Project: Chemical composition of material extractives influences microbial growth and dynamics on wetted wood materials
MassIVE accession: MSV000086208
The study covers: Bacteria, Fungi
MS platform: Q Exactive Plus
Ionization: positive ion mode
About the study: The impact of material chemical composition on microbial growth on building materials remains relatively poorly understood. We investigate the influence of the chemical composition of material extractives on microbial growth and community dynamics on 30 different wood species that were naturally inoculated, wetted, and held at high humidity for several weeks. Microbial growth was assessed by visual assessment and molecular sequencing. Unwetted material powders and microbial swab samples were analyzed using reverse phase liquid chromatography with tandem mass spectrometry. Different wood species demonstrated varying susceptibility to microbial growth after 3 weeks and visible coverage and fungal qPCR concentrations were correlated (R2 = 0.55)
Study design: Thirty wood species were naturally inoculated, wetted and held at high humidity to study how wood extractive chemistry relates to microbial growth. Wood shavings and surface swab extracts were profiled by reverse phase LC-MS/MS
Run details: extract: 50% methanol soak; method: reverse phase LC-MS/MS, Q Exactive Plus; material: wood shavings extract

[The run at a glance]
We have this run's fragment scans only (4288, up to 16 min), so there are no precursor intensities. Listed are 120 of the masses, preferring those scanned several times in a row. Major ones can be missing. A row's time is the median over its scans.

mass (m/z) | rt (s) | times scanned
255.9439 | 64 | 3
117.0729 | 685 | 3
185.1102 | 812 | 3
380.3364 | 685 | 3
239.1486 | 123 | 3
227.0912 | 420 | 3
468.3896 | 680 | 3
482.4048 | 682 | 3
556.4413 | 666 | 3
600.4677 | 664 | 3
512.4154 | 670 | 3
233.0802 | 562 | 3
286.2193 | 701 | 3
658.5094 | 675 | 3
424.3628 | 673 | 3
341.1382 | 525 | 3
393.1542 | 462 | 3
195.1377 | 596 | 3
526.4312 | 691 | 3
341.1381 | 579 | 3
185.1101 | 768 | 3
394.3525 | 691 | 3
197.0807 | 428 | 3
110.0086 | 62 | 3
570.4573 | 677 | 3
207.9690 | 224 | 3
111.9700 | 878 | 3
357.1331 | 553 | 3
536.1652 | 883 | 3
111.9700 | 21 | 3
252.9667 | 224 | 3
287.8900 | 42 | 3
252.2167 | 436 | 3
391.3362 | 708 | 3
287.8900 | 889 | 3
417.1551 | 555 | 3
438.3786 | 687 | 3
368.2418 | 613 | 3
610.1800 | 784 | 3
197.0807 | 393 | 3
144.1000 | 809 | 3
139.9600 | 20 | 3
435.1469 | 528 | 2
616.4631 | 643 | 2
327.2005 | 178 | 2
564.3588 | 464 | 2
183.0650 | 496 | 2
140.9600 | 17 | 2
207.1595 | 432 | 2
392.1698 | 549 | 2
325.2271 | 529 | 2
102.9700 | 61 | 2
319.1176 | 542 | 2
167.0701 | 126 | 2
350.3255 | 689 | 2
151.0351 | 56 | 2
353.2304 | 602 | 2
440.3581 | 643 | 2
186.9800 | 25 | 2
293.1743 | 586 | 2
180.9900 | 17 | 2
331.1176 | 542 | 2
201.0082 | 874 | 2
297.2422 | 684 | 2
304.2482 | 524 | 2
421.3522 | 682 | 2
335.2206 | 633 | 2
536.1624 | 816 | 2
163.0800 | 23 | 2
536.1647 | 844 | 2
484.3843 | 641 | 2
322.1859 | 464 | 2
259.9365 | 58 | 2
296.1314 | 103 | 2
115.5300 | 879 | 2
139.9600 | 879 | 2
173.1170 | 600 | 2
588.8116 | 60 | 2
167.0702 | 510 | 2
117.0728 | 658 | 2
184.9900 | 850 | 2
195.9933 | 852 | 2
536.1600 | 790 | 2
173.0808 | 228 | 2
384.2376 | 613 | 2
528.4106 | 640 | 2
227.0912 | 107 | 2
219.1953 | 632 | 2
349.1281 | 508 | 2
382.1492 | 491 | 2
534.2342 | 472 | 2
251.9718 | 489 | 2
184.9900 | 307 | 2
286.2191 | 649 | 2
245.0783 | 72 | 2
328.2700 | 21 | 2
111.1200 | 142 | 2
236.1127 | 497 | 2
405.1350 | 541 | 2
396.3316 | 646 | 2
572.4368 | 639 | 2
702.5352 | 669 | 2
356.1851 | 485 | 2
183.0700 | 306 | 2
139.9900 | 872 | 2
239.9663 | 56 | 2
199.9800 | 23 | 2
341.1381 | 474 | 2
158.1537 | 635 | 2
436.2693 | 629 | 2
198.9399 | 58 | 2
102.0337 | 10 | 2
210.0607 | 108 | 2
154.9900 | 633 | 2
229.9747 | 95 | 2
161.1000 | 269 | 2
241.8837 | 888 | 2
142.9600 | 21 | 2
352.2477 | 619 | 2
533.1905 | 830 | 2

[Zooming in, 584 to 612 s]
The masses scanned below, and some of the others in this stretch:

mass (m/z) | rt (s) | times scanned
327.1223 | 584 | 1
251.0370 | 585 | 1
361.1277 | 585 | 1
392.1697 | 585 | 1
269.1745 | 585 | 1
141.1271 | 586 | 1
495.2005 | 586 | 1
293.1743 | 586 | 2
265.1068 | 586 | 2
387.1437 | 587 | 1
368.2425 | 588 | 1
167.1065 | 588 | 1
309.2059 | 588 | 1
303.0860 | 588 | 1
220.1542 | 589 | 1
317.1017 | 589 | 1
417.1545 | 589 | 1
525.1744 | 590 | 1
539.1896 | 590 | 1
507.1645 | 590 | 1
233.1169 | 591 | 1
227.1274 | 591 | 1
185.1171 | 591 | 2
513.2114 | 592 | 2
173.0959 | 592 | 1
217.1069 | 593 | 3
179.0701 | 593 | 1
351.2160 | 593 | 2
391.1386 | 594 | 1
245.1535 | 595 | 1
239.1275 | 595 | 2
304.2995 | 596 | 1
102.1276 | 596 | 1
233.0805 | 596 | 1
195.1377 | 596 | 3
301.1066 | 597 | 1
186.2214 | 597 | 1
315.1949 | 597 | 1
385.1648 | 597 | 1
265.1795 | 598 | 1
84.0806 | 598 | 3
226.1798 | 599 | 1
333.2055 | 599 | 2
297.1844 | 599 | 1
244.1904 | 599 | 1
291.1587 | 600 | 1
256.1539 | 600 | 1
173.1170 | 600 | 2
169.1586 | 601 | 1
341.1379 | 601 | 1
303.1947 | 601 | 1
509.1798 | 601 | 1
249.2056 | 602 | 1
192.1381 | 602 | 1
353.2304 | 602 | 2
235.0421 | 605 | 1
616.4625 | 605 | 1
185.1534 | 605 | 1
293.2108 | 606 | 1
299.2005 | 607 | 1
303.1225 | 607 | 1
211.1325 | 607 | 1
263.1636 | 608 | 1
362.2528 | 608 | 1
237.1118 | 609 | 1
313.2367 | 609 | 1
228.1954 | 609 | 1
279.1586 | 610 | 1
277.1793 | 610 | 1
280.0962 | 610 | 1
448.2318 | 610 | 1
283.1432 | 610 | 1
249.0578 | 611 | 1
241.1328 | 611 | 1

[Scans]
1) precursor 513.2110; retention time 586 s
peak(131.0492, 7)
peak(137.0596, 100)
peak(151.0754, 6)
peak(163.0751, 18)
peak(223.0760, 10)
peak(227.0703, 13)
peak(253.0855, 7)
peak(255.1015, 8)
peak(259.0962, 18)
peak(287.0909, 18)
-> Ion C28H33O9+, likely [M+H]+ of C28H32O9; structure open. Estimated probability 0.81.
Peak assignments:
  131.0492 C9H7O+
  137.0596 C8H9O2+
  151.0754 C9H11O2+
  163.0751 C10H11O2+
  223.0760 C15H11O2+
  227.0703 C14H11O3+
  253.0855 C16H13O3+
  255.1015 C16H15O3+
  259.0962 C15H15O4+
  287.0909 C16H15O5+

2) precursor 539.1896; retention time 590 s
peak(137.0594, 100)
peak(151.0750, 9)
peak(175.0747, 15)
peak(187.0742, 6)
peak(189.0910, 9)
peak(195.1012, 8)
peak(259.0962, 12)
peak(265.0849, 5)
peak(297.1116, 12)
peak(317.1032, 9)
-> Formula candidates: C29H31O10+ 0.50. The first would be C29H30O10 as [M+H]+. Assuming C29H31O10+: fragment formulas: 317.1032 C17H17O6+, 297.1116 C18H17O4+, 265.0849 C17H13O3+, 259.0962 C15H15O4+, 195.1012 C11H15O3+, 189.0910 C12H13O2+, 187.0742 C12H11O2+, 175.0747 C11H11O2+, 151.0750 C9H11O2+, 137.0594 C8H9O2+. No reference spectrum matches.

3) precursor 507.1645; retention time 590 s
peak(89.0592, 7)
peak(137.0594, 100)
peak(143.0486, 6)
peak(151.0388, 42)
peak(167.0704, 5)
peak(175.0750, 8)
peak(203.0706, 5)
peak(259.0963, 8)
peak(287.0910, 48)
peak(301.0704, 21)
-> Best ion formula, uncertain: C28H27O9+. Estimated probability 0.51.
Peak assignments:
  89.0592 C4H9O2+
  137.0594 C8H9O2+
  143.0486 C10H7O+
  151.0388 C8H7O3+
  167.0704 C9H11O3+
  175.0750 C11H11O2+
  203.0706 C12H11O3+
  259.0963 C15H15O4+
  287.0910 C16H15O5+
  301.0704 C16H13O6+

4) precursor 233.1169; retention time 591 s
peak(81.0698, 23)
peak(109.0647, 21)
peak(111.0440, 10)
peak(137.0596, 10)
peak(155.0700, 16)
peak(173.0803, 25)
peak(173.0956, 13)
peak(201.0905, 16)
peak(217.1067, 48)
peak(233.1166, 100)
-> Composition C14H17O3+; not identified further. Estimated probability 0.92.
Peak assignments:
  81.0698 C6H9+ (loss of C8H8O3)
  109.0647 C7H9O+ (loss of C7H8O2)
  111.0440 C6H7O2+ (loss of C8H10O)
  137.0596 C8H9O2+ (loss of C6H8O)
  155.0700 C8H11O3+ (loss of C6H6)
  173.0956 C12H13O+ (loss of C2H4O2)
  201.0905 C13H13O2+ (loss of CH4O)
  233.1166 precursor

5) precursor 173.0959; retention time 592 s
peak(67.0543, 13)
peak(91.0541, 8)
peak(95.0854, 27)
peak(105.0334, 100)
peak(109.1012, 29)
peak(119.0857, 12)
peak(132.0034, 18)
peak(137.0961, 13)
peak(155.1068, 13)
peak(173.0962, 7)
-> Best ion formula, uncertain: C12H13O+. Estimated probability 0.81.
Peak assignments:
  67.0543 C5H7+ (loss of C7H6O)
  91.0541 C7H7+ (loss of C5H6O)
  105.0334 C7H5O+ (loss of C5H8)
  119.0857 C9H11+ (loss of C3H2O)
  173.0962 precursor

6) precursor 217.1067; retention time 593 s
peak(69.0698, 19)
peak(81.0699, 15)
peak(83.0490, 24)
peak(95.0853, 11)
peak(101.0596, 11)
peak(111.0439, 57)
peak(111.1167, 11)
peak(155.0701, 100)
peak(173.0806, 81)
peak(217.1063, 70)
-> [M+H]+ of C10H16O5; best candidate, uncertain: Lactone G (AA-DEG), O=C1CCCCC(=O)OCCOCCO1. Estimated probability 0.65.
Peak assignments:
  69.0698 C5H9+ (loss of C5H8O5)
  81.0699 C6H9+ (loss of C4H8O5)
  83.0490 C5H7O+ (loss of C5H10O4)
  95.0853 C7H11+ (loss of C3H6O5)
  101.0596 C5H9O2+ (loss of C5H8O3)
  111.0439 C6H7O2+ (loss of C4H10O3)
  111.1167 C8H15+ (loss of C2H2O5)
  155.0701 C8H11O3+ (loss of C2H6O2)
  173.0806 C8H13O4+ (loss of C2H4O)
  217.1063 precursor
Structure candidates, most likely first:
  Lactone G (AA-DEG), O=C1CCCCC(=O)OCCOCCO1 as [M+H]+, p=0.65
  bis(2-hydroxyethyl) hexanedioate, O=C(CCCCC(=O)OCCO)OCCO as [M+H-H2O]+, p=0.07
  6-[2-(2-hydroxyethoxy)ethoxy]-6-oxohexanoic acid, O=C(O)CCCCC(=O)OCCOCCO as [M+H-H2O]+, p=0.06
  something else, p=0.22

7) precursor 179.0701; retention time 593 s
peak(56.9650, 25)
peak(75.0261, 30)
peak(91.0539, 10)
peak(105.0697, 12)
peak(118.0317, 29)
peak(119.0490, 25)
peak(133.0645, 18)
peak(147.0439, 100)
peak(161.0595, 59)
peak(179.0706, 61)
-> [M+H]+ of C10H10O3; a weak lead is Coniferyl aldehyde, COc1cc(C=CC=O)ccc1O or something close to it. Estimated probability 0.56.
Peak assignments:
  91.0539 C7H7+ (loss of C3H4O3)
  105.0697 C8H9+ (loss of C2H2O3)
  119.0490 C8H7O+ (loss of C2H4O2)
  133.0645 C9H9O+ (loss of CH2O2)
  147.0439 C9H7O2+ (loss of CH4O)
  161.0595 C10H9O2+ (loss of H2O)
  179.0706 precursor
Structure candidates for C10H10O3 [M+H]+, most likely first:
  Coniferyl aldehyde, COc1cc(C=CC=O)ccc1O, p=0.26
  3-(3-hydroxy-4-methoxyphenyl)prop-2-enal, COc1ccc(C=CC=O)cc1O, p=0.16
  Methyl 4-hydroxycinnamate, COC(=O)C=Cc1ccc(O)cc1, p=0.10
  something else, p=0.48

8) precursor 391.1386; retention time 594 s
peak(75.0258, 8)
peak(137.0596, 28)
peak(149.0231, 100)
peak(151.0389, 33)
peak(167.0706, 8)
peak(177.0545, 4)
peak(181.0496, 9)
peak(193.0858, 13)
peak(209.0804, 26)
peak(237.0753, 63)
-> Ion C20H23O8+, likely [M+H]+ of C20H22O8; structure open. Estimated probability 0.73.
Peak assignments:
  137.0596 C8H9O2+
  149.0231 C8H5O3+
  151.0389 C8H7O3+
  167.0706 C9H11O3+
  177.0545 C10H9O3+
  181.0496 C9H9O4+
  193.0858 C11H13O3+ (loss of C9H10O5)
  209.0804 C11H13O4+ (loss of C9H10O4)
  237.0753 C12H13O5+ (loss of C8H10O3)

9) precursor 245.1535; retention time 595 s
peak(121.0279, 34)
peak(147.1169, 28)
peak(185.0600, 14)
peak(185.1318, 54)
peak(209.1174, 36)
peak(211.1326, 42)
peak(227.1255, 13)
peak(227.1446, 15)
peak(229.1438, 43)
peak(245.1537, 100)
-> Composition C16H21O2+; not identified further. Estimated probability 0.94.
Peak assignments:
  121.0279 C7H5O2+ (loss of C9H16)
  147.1169 C11H15+ (loss of C5H6O2)
  185.1318 C14H17+ (loss of C2H4O2)
  245.1537 precursor

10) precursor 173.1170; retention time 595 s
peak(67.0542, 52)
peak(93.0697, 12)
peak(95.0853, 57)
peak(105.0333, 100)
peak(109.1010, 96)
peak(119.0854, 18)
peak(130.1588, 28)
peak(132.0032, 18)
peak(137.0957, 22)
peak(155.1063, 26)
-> Ion C9H17O3+, likely [M+H]+ of C9H16O3; structure open. Estimated probability 0.94.
Peak assignments:
  67.0542 C5H7+ (loss of C4H10O3)
  93.0697 C7H9+
  95.0853 C7H11+ (loss of C2H6O3)
  109.1010 C8H13+ (loss of CH2O2 + H2O)
  119.0854 C9H11+ (loss of 3 H2O)
  137.0957 C9H13O+ (loss of 2 H2O)
  155.1063 C9H15O2+ (loss of H2O)

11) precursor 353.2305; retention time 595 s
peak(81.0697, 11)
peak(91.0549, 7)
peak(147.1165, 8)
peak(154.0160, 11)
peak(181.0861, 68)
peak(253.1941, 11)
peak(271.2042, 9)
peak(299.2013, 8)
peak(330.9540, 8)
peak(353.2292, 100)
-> Low-mass fragments fit 147.1165 C11H15+, 91.0549 C7H7+, 81.0697 C6H9+. Formula candidates: C20H33O5+ 0.46. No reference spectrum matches.

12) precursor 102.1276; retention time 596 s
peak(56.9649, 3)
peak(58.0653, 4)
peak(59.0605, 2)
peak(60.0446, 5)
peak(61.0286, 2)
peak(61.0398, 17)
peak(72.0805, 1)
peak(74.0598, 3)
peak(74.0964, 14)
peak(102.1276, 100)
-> Composition C6H16N+; not identified further.

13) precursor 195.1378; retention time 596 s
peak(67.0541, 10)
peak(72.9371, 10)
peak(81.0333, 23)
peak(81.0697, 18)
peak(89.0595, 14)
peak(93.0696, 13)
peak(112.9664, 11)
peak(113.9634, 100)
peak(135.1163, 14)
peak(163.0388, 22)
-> Composition C12H19O2+; not identified further. Some main peaks are unassigned, so the spectrum may be mixed.

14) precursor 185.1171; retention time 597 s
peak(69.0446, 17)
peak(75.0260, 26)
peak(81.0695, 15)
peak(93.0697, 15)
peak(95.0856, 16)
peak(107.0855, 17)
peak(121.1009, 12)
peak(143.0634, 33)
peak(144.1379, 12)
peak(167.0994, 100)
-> Best ion formula, uncertain: C10H17O3+. A better scan would help confirm this. Some main peaks are unassigned, so the spectrum may be mixed.

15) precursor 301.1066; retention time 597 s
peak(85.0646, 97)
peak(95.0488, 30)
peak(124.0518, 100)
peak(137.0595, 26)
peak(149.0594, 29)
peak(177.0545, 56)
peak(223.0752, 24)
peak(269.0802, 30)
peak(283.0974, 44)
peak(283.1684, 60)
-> Best ion formula, uncertain: C17H17O5+. A better scan would help confirm this. Estimated probability 0.74.
Peak assignments:
  85.0646 C5H9O+
  95.0488 C6H7O+
  124.0518 C7H8O2+•
  137.0595 C8H9O2+ (loss of C9H8O3)
  149.0594 C9H9O2+ (loss of C8H8O3)
  177.0545 C10H9O3+ (loss of C7H8O2)
  223.0752 C15H11O2+ (loss of C2H6O3)
  269.0802 C16H13O4+ (loss of CH4O)
  283.0974 C17H15O4+ (loss of H2O)
Structure candidates for C17H16O5 [M+H]+, most likely first:
  COc1ccc(O)c(C(=O)C=Cc2ccc(O)c(OC)c2)c1, p=0.11
  something else, p=0.89

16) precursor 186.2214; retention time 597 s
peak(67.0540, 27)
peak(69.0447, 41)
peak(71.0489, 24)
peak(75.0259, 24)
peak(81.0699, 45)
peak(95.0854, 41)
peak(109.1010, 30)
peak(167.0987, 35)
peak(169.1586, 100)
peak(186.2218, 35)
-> Best ion formula, uncertain: C12H28N+. Some main peaks are unassigned, so the spectrum may be mixed.

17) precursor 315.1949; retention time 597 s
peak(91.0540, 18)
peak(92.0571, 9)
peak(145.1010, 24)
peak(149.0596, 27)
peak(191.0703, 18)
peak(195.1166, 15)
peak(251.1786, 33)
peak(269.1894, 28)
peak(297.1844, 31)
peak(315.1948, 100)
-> Composition C20H27O3+; not identified further. Estimated probability 0.98.
Peak assignments:
  91.0540 C7H7+
  145.1010 C11H13+ (loss of C9H14O3)
  149.0596 C9H9O2+ (loss of C11H18O)
  191.0703 C11H11O3+ (loss of C9H16)
  195.1166 C15H15+ (loss of C5H12O3)
  251.1786 C19H23+ (loss of CH2O2 + H2O)
  269.1894 C19H25O+ (loss of CH2O2)
  297.1844 C20H25O2+ (loss of H2O)
  315.1948 precursor

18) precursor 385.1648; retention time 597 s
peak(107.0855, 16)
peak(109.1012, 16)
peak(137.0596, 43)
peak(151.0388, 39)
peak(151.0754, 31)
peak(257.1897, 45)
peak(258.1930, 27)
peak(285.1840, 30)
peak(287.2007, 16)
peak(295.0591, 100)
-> Best ion formula, uncertain: C22H25O6+. This ion alone may not settle the call. Estimated probability 0.51.
Peak assignments:
  107.0855 C8H11+
  109.1012 C8H13+
  137.0596 C8H9O2+
  151.0388 C8H7O3+
  151.0754 C9H11O2+
  285.1840 C19H25O2+ (loss of C3O4)

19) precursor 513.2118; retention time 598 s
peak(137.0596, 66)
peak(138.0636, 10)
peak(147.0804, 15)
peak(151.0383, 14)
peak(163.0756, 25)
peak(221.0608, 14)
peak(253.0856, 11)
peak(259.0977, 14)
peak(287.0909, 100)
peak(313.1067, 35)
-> Ion C28H33O9+, likely [M+H]+ of C28H32O9; structure open. A better scan would help confirm this. Estimated probability 0.71.
Peak assignments:
  137.0596 C8H9O2+
  147.0804 C10H11O+
  151.0383 C8H7O3+
  163.0756 C10H11O2+
  253.0856 C16H13O3+
  287.0909 C16H15O5+
  313.1067 C18H17O5+

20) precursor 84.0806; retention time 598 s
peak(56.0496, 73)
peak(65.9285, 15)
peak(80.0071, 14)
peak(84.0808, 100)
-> Ion C5H10N+, likely [M+H]+ of C5H9N; structure open. Estimated probability 0.94.
Peak assignments:
  56.0496 C3H6N+ (loss of C2H4)
  84.0808 precursor
Structure candidates for C5H9N [M+H]+, most likely first:
  Pentanenitrile, CCCCC#N, p=0.18
  2-Methylbutyronitrile, CCC(C)C#N, p=0.05
  1-methyl-1-azaspiro[2.2]pentane, CN1CC12CC2, p=0.04
  something else, p=0.73

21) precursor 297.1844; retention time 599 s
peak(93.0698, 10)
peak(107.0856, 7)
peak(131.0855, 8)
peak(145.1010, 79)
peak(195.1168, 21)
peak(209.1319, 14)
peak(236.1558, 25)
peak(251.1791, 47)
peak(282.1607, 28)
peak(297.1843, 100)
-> Composition C20H25O2+; not identified further. Estimated probability 1.00. Class: Prenol lipids.
Peak assignments:
  93.0698 C7H9+
  107.0856 C8H11+ (loss of C12H14O2)
  131.0855 C10H11+ (loss of C10H14O2)
  145.1010 C11H13+ (loss of C9H12O2)
  195.1168 C15H15+ (loss of C5H10O2)
  209.1319 C16H17+ (loss of C4H8O2)
  236.1558 C18H20+•
  251.1791 C19H23+ (loss of CH2O2)
  282.1607 C19H22O2+•
  297.1843 precursor

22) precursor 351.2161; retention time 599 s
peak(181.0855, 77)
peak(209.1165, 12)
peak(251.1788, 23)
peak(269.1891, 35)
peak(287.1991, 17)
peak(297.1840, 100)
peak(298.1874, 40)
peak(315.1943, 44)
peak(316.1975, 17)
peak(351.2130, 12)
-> Ion C20H31O5+, likely [M+H]+ of C20H30O5; structure open. Estimated probability 0.99.
Peak assignments:
  181.0855 C10H13O3+ (loss of C10H18O2)
  209.1165 C12H17O3+ (loss of C8H14O2)
  251.1788 C19H23+
  269.1891 C19H25O+
  287.1991 C19H27O2+ (loss of CH2O2 + H2O)
  297.1840 C20H25O2+ (loss of 3 H2O)
  315.1943 C20H27O3+ (loss of 2 H2O)
  351.2130 precursor

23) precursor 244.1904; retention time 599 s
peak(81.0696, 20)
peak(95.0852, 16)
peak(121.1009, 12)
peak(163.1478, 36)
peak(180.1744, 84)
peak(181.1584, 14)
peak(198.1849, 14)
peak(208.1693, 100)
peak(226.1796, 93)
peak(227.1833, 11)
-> Ion C13H26NO3+, likely [M+H]+ of C13H25NO3; structure open. Estimated probability 0.96. Class: Fatty Acyls.
Peak assignments:
  81.0696 C6H9+ (loss of C7H17NO3)
  95.0852 C7H11+ (loss of C6H15NO3)
  121.1009 C9H13+
  163.1478 C12H19+
  180.1744 C12H22N+ (loss of CH2O2 + H2O)
  181.1584 C12H21O+ (loss of CH5NO2)
  198.1849 C12H24NO+ (loss of CH2O2)
  208.1693 C13H22NO+ (loss of 2 H2O)
  226.1796 C13H24NO2+ (loss of H2O)
Structure candidates for C13H25NO3 [M+H]+, most likely first:
  13-amino-13-oxotridecanoic acid, NC(=O)CCCCCCCCCCCC(=O)O (in silico), p=0.21
  something else, p=0.79

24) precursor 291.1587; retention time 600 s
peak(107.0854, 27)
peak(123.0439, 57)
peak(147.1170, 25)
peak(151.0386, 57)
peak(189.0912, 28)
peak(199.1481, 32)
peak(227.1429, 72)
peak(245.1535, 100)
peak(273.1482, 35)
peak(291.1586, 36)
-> Ion C17H23O4+, likely [M+H]+ of C17H22O4; structure open. Estimated probability 0.92.
Peak assignments:
  107.0854 C8H11+ (loss of C9H12O4)
  123.0439 C7H7O2+ (loss of C10H16O2)
  147.1170 C11H15+ (loss of C6H8O4)
  151.0386 C8H7O3+ (loss of C9H16O)
  189.0912 C12H13O2+ (loss of C5H10O2)
  199.1481 C15H19+ (loss of C2H4O4)
  227.1429 C16H19O+ (loss of CH2O2 + H2O)
  245.1535 C16H21O2+ (loss of CH2O2)
  273.1482 C17H21O3+ (loss of H2O)
  291.1586 precursor
Structure candidates for C17H22O4 [M+H]+, most likely first:
  CC1(C(=O)O)CCCC2(C)C3CCC(=O)C=C3C(=O)CC12, p=0.37
  something else, p=0.63

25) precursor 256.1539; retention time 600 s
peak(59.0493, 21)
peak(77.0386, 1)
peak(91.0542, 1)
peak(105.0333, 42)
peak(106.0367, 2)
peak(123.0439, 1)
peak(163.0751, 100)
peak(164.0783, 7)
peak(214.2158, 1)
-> Ion C13H22NO4+, likely [M+NH4]+ of C13H18O4; structure open. Estimated probability 0.99. Class: Benzene and substituted derivatives.
Peak assignments:
  59.0493 C3H7O+ (loss of C10H15NO3)
  105.0333 C7H5O+
  163.0751 C10H11O2+
Structure candidates for C13H18O4 [M+NH4]+, most likely first:
  1-(2-hydroxypropoxy)propan-2-yl benzoate, CC(O)COCC(C)OC(=O)c1ccccc1, p=0.13
  1-(1-hydroxypropan-2-yloxy)propan-2-yl benzoate, CC(CO)OCC(C)OC(=O)c1ccccc1, p=0.10
  2-(2-hydroxypropoxy)propyl benzoate, CC(O)COC(C)COC(=O)c1ccccc1, p=0.04
  2-(1-hydroxypropan-2-yloxy)propyl benzoate, CC(CO)OC(C)COC(=O)c1ccccc1, p=0.03
  something else, p=0.70

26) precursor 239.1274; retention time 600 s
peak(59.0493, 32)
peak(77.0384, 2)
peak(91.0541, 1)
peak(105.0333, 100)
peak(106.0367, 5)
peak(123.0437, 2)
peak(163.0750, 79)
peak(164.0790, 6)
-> Ion C13H19O4+, likely [M+H]+ of C13H18O4; structure open. Estimated probability 0.99.
Peak assignments:
  59.0493 C3H7O+ (loss of C10H12O3)
  105.0333 C7H5O+ (loss of C6H14O3)
  163.0750 C10H11O2+ (loss of C3H8O2)
Structure candidates for C13H18O4 [M+H]+, most likely first:
  2-[2-(2-methoxyethoxy)ethoxy]-1-phenylethanone, COCCOCCOCC(=O)c1ccccc1, p=0.14
  1-(2-hydroxypropoxy)propan-2-yl benzoate, CC(O)COCC(C)OC(=O)c1ccccc1, p=0.09
  something else, p=0.77

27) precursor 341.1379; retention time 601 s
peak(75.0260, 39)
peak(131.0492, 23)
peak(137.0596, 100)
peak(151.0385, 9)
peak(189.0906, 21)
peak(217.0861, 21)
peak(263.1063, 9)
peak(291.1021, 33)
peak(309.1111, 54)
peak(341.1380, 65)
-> Composition C20H21O5+; not identified further. Estimated probability 1.00.
Peak assignments:
  131.0492 C9H7O+
  137.0596 C8H9O2+
  151.0385 C8H7O3+ (loss of C12H14O2)
  189.0906 C12H13O2+ (loss of C8H8O3)
  217.0861 C13H13O3+ (loss of C7H8O2)
  263.1063 C18H15O2+ (loss of C2H6O3)
  291.1021 C19H15O3+
  309.1111 C19H17O4+ (loss of CH4O)
  341.1380 precursor
Structure candidates, most likely first:
  pinoresinol, COc1cc(C2OCC3C(c4ccc(O)c(OC)c4)OCC23)ccc1O as [M+H-H2O]+, p=0.17
  COc1cc(C=C2CCc3cc(OC)c(OC)cc3C2=O)ccc1O as [M+H]+, p=0.09
  COc1cc(Cc2ccc(Cc3ccc(O)c(OC)c3)o2)ccc1O as [M+H]+, p=0.03
  something else, p=0.71

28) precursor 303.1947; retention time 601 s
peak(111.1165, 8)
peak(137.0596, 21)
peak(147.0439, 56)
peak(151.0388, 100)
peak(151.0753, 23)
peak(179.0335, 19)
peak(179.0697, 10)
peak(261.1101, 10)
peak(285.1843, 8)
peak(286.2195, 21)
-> Ion C19H27O3+, likely [M+H]+ of C19H26O3; structure open. Estimated probability 0.84.
Peak assignments:
  111.1165 C8H15+ (loss of C11H12O3)
  137.0596 C8H9O2+ (loss of C11H18O)
  147.0439 C9H7O2+ (loss of C10H20O)
  151.0388 C8H7O3+ (loss of C11H20)
  151.0753 C9H11O2+ (loss of C10H16O)
  179.0697 C10H11O3+ (loss of C9H16)
  285.1843 C19H25O2+ (loss of H2O)

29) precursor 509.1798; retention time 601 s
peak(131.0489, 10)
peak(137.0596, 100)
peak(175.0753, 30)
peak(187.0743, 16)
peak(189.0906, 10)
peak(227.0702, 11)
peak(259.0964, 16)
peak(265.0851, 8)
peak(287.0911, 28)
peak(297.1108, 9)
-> Formula candidates: C28H29O9+ 0.64. Assuming C28H29O9+: peaks explained: 297.1108 C18H17O4+, 287.0911 C16H15O5+, 265.0851 C17H13O3+, 259.0964 C15H15O4+, 227.0702 C14H11O3+, 189.0906 C12H13O2+, 187.0743 C12H11O2+, 175.0753 C11H11O2+, 137.0596 C8H9O2+, 131.0489 C9H7O+. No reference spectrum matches.

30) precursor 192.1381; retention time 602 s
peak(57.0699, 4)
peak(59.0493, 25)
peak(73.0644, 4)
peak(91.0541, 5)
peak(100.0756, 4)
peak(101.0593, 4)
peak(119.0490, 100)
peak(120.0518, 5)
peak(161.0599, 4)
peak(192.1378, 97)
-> Composition C12H18NO+; not identified further. Estimated probability 1.00. Class: Benzene and substituted derivatives.
Peak assignments:
  59.0493 C3H7O+ (loss of C9H11N)
  91.0541 C7H7+ (loss of C5H11NO)
  100.0756 C5H10NO+ (loss of C7H8)
  119.0490 C8H7O+ (loss of C4H11N)
  192.1378 precursor

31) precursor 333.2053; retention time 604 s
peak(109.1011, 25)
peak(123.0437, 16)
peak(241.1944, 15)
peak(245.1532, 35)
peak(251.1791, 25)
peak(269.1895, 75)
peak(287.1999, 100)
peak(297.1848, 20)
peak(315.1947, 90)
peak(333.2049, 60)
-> Composition C20H29O4+; not identified further. Estimated probability 1.00.
Peak assignments:
  109.1011 C8H13+
  123.0437 C7H7O2+
  241.1944 C18H25+ (loss of C2H4O4)
  245.1532 C16H21O2+ (loss of C4H8O2)
  251.1791 C19H23+
  269.1895 C19H25O+ (loss of CH2O2 + H2O)
  287.1999 C19H27O2+ (loss of CH2O2)
  297.1848 C20H25O2+ (loss of 2 H2O)
  315.1947 C20H27O3+ (loss of H2O)
  333.2049 precursor

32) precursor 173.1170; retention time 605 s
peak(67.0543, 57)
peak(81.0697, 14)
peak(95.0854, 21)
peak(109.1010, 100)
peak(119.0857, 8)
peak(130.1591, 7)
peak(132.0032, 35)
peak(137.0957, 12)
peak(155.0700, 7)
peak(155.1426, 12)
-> Ion C9H17O3+, likely [M+H]+ of C9H16O3; structure open. Estimated probability 0.98.
Peak assignments:
  67.0543 C5H7+ (loss of C4H10O3)
  81.0697 C6H9+ (loss of C3H8O3)
  95.0854 C7H11+ (loss of C2H6O3)
  109.1010 C8H13+ (loss of CH2O2 + H2O)
  119.0857 C9H11+ (loss of 3 H2O)
  137.0957 C9H13O+ (loss of 2 H2O)

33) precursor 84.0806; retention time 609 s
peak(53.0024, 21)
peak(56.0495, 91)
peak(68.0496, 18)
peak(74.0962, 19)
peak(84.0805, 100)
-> Composition C5H10N+; not identified further. Estimated probability 1.00.
Peak assignments:
  56.0495 C3H6N+ (loss of C2H4)
  68.0496 C4H6N+ (loss of CH4)
  84.0805 precursor
Structure candidates for C5H11NO [M+H-H2O]+, most likely first:
  N-Butylformamide, CCCCNC=O, p=0.28
  Isovaleramide, CC(C)CC(N)=O, p=0.10
  N-Isobutylformamide, CC(C)CNC=O, p=0.06
  N-propylacetamide, CCCNC(C)=O, p=0.05
  Pentanamide, CCCCC(N)=O, p=0.05
  something else, p=0.46

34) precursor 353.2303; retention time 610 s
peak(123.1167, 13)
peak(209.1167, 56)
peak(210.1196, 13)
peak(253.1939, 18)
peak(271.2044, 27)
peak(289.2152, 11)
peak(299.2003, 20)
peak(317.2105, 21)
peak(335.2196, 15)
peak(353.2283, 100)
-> Precursor loses H2O to 335.2196, CH2O2 + H2O to 289.2152. Formula candidates: C20H33O5+ 0.71. Assuming C20H33O5+: fragment formulas: 335.2196 C20H31O4+, 317.2105 C20H29O3+, 299.2003 C20H27O2+, 289.2152 C19H29O2+, 271.2044 C19H27O+, 253.1939 C19H25+, 209.1167 C12H17O3+, 123.1167 C9H15+. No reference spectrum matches. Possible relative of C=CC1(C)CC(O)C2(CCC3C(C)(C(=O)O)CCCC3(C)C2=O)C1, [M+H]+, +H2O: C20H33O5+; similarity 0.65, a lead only.

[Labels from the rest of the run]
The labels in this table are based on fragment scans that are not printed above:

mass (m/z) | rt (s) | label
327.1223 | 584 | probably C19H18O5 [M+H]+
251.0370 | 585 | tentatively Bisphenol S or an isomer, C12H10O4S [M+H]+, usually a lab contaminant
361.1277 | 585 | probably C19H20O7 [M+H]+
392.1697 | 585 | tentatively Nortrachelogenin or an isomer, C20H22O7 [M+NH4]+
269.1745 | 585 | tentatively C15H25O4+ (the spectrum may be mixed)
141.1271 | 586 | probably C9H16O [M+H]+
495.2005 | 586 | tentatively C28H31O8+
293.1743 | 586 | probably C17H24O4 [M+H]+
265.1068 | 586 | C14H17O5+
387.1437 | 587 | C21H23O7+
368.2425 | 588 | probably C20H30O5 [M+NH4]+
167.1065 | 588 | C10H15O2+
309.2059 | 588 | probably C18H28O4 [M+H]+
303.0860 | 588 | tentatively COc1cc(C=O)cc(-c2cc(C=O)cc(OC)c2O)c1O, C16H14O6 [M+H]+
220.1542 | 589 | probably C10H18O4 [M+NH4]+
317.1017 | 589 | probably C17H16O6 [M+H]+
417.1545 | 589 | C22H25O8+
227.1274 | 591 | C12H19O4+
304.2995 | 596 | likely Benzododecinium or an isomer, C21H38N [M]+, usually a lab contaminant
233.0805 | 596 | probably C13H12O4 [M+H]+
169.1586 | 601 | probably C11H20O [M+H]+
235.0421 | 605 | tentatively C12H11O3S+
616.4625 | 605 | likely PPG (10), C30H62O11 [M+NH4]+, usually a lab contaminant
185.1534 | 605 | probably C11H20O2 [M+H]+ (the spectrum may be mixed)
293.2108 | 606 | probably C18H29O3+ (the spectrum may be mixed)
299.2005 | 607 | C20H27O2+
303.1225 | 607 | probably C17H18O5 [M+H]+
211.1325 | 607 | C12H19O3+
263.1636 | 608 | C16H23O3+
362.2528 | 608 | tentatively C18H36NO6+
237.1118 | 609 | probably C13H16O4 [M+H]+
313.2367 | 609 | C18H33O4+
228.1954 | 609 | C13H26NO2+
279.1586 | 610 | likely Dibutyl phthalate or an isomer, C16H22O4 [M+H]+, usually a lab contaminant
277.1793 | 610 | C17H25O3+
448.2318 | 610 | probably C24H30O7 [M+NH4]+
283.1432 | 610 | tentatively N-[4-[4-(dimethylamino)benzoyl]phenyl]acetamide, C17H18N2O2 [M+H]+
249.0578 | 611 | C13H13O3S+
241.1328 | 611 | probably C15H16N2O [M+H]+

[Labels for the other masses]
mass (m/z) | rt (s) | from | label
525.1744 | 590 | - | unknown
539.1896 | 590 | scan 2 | unknown
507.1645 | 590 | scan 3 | tentatively C28H27O9+
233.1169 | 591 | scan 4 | C14H17O3+
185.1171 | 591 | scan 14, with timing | probably [M+H-H2O]+ of the molecule that gives 220.1542 (C10H18O4)
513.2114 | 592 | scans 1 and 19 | probably C28H32O9 [M+H]+
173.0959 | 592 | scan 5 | tentatively C12H13O+
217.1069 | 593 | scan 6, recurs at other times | tentatively Lactone G (AA-DEG), C10H16O5 [M+H]+, usually a lab contaminant (perhaps background, or a peak's tail)
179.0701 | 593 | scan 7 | tentatively Coniferyl aldehyde or an isomer, C10H10O3 [M+H]+
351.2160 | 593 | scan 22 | probably C20H30O5 [M+H]+
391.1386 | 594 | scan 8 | probably C20H22O8 [M+H]+
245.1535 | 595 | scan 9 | C16H21O2+
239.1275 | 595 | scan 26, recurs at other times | probably C13H18O4 [M+H]+ (perhaps background, or a peak's tail)
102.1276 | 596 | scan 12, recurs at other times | probably C6H16N+ (perhaps background, or a peak's tail)
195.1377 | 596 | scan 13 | probably C12H19O2+ (the spectrum may be mixed)
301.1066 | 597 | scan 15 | tentatively C17H17O5+
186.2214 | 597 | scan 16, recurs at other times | tentatively C12H28N+ (the spectrum may be mixed) (perhaps background, or a peak's tail)
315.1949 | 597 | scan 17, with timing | probably [M+H-2H2O]+ of the molecule that gives 351.2160 (C20H30O5)
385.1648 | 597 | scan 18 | tentatively C22H25O6+
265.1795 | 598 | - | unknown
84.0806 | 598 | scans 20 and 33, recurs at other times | probably C5H9N [M+H]+ (perhaps background, or a peak's tail)
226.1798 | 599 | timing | probably [M+H-H2O]+ of the molecule that gives 244.1904 (C13H25NO3)
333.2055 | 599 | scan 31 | C20H29O4+
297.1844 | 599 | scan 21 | C20H25O2+
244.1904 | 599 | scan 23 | probably C13H25NO3 [M+H]+
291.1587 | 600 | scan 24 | probably C17H22O4 [M+H]+
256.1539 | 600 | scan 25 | probably C13H18O4 [M+NH4]+
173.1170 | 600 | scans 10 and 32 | probably C9H16O3 [M+H]+
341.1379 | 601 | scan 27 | C20H21O5+
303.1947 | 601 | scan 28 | probably C19H26O3 [M+H]+
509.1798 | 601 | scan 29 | unknown
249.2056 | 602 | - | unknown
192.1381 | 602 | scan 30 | C12H18NO+
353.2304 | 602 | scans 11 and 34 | unknown
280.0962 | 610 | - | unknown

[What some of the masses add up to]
- At 589 s, 2 masses probably come from one molecule, C10H18O4: 220.1542 [M+NH4]+ and 185.1171 [M+H-H2O]+.
- At 593 s, 2 masses probably come from one molecule, C20H30O5: 351.2160 [M+H]+ and 315.1949 [M+H-2H2O]+.
- At 599 s, 2 masses probably come from one molecule, C13H25NO3: 244.1904 [M+H]+ and 226.1798 [M+H-H2O]+.